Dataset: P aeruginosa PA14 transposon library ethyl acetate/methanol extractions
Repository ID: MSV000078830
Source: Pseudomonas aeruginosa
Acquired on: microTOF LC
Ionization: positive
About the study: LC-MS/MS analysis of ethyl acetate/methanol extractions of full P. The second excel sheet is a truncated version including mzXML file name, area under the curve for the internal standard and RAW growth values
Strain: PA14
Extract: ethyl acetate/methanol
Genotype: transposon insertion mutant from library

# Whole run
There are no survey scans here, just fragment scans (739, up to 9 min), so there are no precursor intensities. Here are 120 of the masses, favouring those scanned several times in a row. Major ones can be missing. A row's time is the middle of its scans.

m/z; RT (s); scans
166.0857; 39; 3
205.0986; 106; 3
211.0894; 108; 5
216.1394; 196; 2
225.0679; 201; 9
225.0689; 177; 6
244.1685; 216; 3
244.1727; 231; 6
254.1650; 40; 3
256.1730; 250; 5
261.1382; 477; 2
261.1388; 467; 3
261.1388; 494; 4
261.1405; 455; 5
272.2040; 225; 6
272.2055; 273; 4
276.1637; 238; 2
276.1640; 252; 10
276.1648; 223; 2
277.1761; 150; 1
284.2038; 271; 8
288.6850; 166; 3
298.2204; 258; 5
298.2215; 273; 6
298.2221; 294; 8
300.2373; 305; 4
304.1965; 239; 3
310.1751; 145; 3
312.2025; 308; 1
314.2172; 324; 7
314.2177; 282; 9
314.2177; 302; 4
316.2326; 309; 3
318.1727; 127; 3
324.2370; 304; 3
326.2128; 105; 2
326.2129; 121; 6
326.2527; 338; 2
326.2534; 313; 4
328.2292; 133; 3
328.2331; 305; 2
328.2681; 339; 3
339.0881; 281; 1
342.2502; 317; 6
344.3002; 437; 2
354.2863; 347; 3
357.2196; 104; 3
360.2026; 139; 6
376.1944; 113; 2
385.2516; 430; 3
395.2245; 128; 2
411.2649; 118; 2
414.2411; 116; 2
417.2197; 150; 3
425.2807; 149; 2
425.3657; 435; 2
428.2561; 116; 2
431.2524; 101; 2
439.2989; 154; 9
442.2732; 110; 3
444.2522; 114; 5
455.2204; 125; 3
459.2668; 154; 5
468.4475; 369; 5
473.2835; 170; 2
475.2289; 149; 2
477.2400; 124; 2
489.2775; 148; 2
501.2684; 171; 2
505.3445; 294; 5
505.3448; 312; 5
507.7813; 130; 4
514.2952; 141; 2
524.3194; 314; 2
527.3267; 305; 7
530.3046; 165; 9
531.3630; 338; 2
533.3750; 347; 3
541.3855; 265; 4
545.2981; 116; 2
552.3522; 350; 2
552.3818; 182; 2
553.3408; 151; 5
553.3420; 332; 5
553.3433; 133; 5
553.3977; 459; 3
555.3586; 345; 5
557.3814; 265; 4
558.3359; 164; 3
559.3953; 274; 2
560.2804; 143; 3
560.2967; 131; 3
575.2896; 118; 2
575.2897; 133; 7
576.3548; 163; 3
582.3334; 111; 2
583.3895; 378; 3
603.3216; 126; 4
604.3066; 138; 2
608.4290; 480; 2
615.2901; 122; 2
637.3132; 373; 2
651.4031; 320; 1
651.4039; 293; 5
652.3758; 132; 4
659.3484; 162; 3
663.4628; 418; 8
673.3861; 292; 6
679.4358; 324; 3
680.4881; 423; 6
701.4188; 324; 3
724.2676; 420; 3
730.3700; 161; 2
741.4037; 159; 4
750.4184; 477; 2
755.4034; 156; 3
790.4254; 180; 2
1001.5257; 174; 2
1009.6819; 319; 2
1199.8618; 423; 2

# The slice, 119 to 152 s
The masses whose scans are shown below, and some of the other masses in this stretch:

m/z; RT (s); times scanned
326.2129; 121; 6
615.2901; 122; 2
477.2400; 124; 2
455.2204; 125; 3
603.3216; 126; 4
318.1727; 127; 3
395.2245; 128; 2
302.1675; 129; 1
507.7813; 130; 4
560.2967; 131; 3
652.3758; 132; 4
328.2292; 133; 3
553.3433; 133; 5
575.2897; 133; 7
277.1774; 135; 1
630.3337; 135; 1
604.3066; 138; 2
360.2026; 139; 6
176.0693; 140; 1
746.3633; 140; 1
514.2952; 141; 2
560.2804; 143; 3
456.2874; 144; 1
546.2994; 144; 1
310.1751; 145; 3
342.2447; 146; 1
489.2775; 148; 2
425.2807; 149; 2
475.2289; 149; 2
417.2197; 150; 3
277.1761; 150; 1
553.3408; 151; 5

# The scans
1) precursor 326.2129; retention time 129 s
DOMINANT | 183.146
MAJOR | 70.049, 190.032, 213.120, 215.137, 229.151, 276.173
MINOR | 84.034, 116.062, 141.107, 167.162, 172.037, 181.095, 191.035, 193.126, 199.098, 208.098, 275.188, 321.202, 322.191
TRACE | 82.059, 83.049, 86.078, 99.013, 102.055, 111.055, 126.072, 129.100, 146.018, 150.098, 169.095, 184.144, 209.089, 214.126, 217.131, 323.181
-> Ion formula probably C21H28NO2+. May be an in-source fragment. Much of the strong signal is not assigned to this ion.

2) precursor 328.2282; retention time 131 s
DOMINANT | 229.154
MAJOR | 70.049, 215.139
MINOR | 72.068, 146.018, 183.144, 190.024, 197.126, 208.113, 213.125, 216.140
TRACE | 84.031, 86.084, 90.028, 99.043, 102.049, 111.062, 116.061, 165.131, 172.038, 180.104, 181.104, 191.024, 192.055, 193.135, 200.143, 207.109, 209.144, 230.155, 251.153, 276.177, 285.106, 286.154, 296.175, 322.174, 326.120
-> Ion formula probably C21H30NO2+. The call may need more than this one scan. Much of the strong signal is not assigned to this ion.

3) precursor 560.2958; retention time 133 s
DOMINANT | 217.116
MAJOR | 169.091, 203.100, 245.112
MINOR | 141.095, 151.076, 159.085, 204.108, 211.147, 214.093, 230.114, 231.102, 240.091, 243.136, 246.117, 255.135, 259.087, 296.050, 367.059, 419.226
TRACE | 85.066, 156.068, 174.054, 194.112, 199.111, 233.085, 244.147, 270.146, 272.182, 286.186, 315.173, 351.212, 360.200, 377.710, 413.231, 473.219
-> Ion formula probably C24H42N5O10+. This scan alone may not settle the call. Confidence 0.66.
Peak formulas, by exact mass:
473.219 C20H33N4O9+
351.212 C15H31N2O7+
315.173 C11H27N2O8+
286.186 C12H24N5O3+
272.182 C14H26NO4+
255.135 C12H19N2O4+
240.091 C12H10N5O+
233.085 C14H9N4+
231.102 C14H15O3+
230.114 C9H16N3O4+
211.147 C16H19+
204.108 C6H14N5O3+
199.111 C14H15O+
194.112 C6H16N3O4+
174.054 C10H8NO2+
151.076 C9H11O2+
85.066 C5H9O+

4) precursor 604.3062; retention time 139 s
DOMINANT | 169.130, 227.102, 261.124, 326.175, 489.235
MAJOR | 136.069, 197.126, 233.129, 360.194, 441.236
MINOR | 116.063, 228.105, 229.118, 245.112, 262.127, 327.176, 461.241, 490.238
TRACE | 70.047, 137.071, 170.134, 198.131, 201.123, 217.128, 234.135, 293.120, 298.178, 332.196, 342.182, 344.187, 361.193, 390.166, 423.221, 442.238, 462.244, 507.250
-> Likely beta-casochemotide-1, CC(C)C(NC(=O)C1CCCN1C(=O)C(N)Cc1ccc(O)cc1)C(=O)NC(CCC(=O)O)C(=O)N1CCCC1C(=O)O or a close isomer (C29H41N5O9, [M+H]+). Confidence 0.73.
Peak formulas, by exact mass:
507.250 C24H35N4O8+
489.235 C24H33N4O7+
344.187 C20H26NO4+
342.182 C19H24N3O3+
261.124 C14H17N2O3+
245.112 C10H17N2O5+
233.129 C13H17N2O2+
229.118 C10H17N2O4+
227.102 C10H15N2O4+
201.123 C9H17N2O3+

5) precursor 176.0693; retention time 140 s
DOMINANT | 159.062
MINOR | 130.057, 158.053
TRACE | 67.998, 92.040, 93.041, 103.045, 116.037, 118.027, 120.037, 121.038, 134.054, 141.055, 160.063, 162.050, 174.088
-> Ion formula probably C10H10NO2+. This scan alone may not settle the call. Much of the strong signal is not assigned to this ion.

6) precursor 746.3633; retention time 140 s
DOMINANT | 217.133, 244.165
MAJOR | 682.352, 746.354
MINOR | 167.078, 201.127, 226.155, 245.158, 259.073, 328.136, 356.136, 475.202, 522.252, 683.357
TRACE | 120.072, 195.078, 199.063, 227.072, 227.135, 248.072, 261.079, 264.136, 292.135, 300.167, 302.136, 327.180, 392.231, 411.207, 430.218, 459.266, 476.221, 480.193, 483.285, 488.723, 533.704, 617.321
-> Ion C35H52N7O9S+, likely [M+H]+ of C35H51N7O9S; structure open. This scan alone may not settle the call. Confidence 0.70.
Peak formulas, by exact mass:
746.354 precursor
244.165 C11H22N3O3+
226.155 C11H20N3O2+
217.133 C13H17N2O+
201.127 C14H17O+
Possible structures for C35H51N7O9S [M+H]+ (probability):
CS(=O)CCC(NC(=O)C1CCC(=O)N1)C(=O)N1CCCC1C(=O)NC(Cc1ccccc1)C(=O)N1CCCC1C(=O)NC(CCCCN)C(=O)O (in silico) (0.12)
something else (0.88)

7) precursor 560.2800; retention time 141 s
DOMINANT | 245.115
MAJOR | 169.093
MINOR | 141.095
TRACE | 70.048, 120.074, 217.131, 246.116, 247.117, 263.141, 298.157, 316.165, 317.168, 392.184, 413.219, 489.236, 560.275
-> Likely CC(N)C(=O)N1CCCC1C(=O)NC(Cc1ccccc1)C(=O)N1CCCC1C(=O)NC(CCC(=O)O)C(=O)O or a close isomer (C27H37N5O8, [M+H]+). Confidence 0.75.
Peak formulas, by exact mass:
560.275 precursor
316.165 C17H22N3O3+

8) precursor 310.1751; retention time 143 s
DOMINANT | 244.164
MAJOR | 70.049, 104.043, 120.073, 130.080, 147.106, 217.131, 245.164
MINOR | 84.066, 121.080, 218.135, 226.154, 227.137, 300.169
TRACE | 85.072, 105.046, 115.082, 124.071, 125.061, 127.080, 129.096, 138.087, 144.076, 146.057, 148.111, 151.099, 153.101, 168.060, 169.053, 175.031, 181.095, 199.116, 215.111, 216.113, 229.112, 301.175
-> Ion formula probably C19H21FN3+. This scan alone may not settle the call. Much of the strong signal is not assigned to this ion.

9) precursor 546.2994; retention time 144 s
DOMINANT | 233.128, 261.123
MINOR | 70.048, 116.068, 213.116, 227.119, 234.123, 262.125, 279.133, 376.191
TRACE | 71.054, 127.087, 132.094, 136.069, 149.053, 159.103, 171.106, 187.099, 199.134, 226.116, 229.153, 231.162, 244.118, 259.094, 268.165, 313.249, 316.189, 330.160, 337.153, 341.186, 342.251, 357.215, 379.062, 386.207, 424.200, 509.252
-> Ion formula probably C27H40N5O7+. This scan alone may not settle the call. Confidence 0.71.
Peak formulas, by exact mass:
330.160 C16H20N5O3+
313.249 C17H33N2O3+
279.133 C14H19N2O4+
261.123 C14H17N2O3+
234.123 C12H16N3O2+
233.128 C13H17N2O2+
231.162 C13H19N4+
229.153 C11H21N2O3+
227.119 C14H15N2O+
226.116 C5H16N5O5+
199.134 C11H19O3+
187.099 C10H11N4+
159.103 C8H15O3+
127.087 C6H11N2O+
Possible structures for C27H39N5O7 [M+H]+ (probability):
CC(N)C(=O)NC(C(=O)N1CCCC1C(=O)NC(Cc1ccc(O)cc1)C(=O)N1CCCC1C(=O)O)C(C)C (0.39)
something else (0.61)

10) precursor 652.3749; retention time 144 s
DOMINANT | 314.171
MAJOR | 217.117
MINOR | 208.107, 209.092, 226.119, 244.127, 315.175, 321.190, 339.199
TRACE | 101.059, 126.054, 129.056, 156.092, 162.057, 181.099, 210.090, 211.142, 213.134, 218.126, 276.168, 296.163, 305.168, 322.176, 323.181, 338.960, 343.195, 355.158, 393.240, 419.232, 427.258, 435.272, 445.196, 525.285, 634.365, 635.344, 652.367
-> Ion C30H50N7O9+, likely [M+H]+ of C30H49N7O9; structure open. Confidence 0.86.
Peak formulas, by exact mass:
652.367 precursor
635.344 C30H47N6O9+
226.119 C10H16N3O3+
213.134 C9H17N4O2+
210.090 C14H12NO+
209.092 C10H13N2O3+
208.107 C10H14N3O2+
181.099 C9H13N2O2+
129.056 C6H9O3+
101.059 C5H9O2+
Possible structures for C30H49N7O9 [M+H]+ (probability):
CC(C)CC(NC(=O)C1CCCN1C(=O)C(N)CCC(N)=O)C(=O)N1CCCC1C(=O)N1CCCC1C(=O)NC(C(=O)O)C(C)O (in silico) (0.13)
something else (0.87)

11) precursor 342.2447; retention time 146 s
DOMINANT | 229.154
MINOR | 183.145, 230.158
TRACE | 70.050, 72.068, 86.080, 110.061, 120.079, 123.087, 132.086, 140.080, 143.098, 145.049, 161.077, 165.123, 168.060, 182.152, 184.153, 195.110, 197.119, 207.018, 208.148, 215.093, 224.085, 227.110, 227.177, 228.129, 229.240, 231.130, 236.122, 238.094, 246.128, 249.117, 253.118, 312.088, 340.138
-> Ion formula probably C22H32NO2+. This scan alone may not settle the call. Much of the strong signal is not assigned to this ion.

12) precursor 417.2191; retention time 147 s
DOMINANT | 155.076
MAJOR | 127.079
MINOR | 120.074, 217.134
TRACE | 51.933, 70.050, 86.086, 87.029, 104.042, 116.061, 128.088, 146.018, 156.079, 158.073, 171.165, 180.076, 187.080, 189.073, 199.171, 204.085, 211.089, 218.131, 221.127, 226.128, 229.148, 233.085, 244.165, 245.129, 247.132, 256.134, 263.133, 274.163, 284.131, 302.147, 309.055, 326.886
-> Ion formula probably C21H29N4O5+. This scan alone may not settle the call. Confidence 0.76.
Peak formulas, by exact mass:
302.147 C16H20N3O3+
274.163 C13H24NO5+
263.133 C9H19N4O5+
244.165 C11H22N3O3+
233.085 C7H13N4O5+
217.134 C13H17N2O+
Possible structures for C21H28N4O5 [M+H]+ (probability):
NC(Cc1ccccc1)C(=O)N1CCCC1C(=O)NCC(=O)N1CCCC1C(=O)O (0.23)
NCC(=O)N1CCCC1C(=O)NC(Cc1ccccc1)C(=O)N1CCCC1C(=O)O (in silico) (0.05)
something else (0.72)

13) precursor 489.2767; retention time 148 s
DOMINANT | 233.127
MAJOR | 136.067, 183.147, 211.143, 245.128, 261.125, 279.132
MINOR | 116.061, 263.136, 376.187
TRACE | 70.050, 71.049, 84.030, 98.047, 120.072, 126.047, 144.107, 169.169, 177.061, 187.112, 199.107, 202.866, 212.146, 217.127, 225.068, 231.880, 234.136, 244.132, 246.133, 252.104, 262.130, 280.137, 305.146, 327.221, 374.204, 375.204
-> Ion formula probably C25H37N4O6+. This scan alone may not settle the call. Confidence 0.69.
Peak formulas, by exact mass:
374.204 C20H28N3O4+
305.146 C11H21N4O6+
252.104 C16H14NO2+
245.128 C14H17N2O2+
233.127 C13H17N2O2+
217.127 C8H17N4O3+
199.107 C9H15N2O3+
187.112 C13H15O+
183.147 C10H19N2O+
169.169 C10H21N2+
Possible structures for C25H36N4O6 [M+H]+ (probability):
CC(C)CC(N)C(=O)N1CCCC1C(=O)NC(Cc1ccc(O)cc1)C(=O)N1CCCC1C(=O)O (0.21)
CCC(C)C(N)C(=O)N1CCCC1C(=O)NC(Cc1ccc(O)cc1)C(=O)N1CCCC1C(=O)O (in silico) (0.03)
something else (0.76)

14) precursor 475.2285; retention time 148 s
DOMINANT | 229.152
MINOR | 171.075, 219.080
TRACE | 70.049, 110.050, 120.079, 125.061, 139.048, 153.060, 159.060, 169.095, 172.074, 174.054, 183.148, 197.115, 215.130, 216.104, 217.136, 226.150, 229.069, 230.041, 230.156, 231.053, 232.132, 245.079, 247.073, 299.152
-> Ion formula probably C20H35N4O7S+. This scan alone may not settle the call. Confidence 0.81.
Peak formulas, by exact mass:
229.152 C11H21N2O3+
171.075 C7H11N2O3+

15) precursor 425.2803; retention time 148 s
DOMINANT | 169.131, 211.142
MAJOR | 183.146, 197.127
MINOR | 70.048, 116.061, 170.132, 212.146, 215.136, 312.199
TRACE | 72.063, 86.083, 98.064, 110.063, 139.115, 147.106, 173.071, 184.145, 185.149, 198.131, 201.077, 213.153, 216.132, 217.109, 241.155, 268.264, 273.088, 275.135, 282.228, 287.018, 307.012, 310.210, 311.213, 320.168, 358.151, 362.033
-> Ion formula probably C21H37N4O5+. This scan alone may not settle the call.

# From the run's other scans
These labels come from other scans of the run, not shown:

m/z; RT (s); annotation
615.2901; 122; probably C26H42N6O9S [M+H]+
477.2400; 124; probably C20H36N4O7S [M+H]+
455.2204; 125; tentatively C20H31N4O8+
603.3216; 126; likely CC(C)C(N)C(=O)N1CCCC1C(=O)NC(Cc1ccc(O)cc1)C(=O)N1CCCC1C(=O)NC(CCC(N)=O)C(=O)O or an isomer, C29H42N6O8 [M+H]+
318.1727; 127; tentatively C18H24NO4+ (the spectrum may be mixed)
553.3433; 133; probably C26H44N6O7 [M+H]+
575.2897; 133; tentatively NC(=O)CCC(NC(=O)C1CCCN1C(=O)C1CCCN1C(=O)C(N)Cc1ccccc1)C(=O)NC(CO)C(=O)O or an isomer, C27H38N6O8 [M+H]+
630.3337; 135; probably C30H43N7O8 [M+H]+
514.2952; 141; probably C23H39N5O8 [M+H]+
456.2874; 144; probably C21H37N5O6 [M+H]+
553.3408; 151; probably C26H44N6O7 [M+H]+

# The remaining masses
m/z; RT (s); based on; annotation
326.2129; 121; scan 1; tentatively C21H28NO2+ (the spectrum may be mixed)
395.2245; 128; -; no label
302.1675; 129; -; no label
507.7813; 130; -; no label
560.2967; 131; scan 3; tentatively C24H42N5O10+
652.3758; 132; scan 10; probably C30H49N7O9 [M+H]+
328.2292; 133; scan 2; tentatively C21H30NO2+ (the spectrum may be mixed)
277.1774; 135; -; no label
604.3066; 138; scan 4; likely beta-casochemotide-1 or an isomer, C29H41N5O9 [M+H]+
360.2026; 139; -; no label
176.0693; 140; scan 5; tentatively C10H10NO2+ (the spectrum may be mixed)
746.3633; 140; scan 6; probably C35H51N7O9S [M+H]+
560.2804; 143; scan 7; likely CC(N)C(=O)N1CCCC1C(=O)NC(Cc1ccccc1)C(=O)N1CCCC1C(=O)NC(CCC(=O)O)C(=O)O or an isomer, C27H37N5O8 [M+H]+
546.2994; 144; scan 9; tentatively C27H40N5O7+
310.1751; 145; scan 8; tentatively C19H21FN3+ (the spectrum may be mixed)
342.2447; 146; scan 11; tentatively C22H32NO2+ (the spectrum may be mixed)
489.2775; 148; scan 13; tentatively C25H37N4O6+
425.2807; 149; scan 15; tentatively C21H37N4O5+
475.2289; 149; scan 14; tentatively C20H35N4O7S+
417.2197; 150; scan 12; tentatively C21H29N4O5+
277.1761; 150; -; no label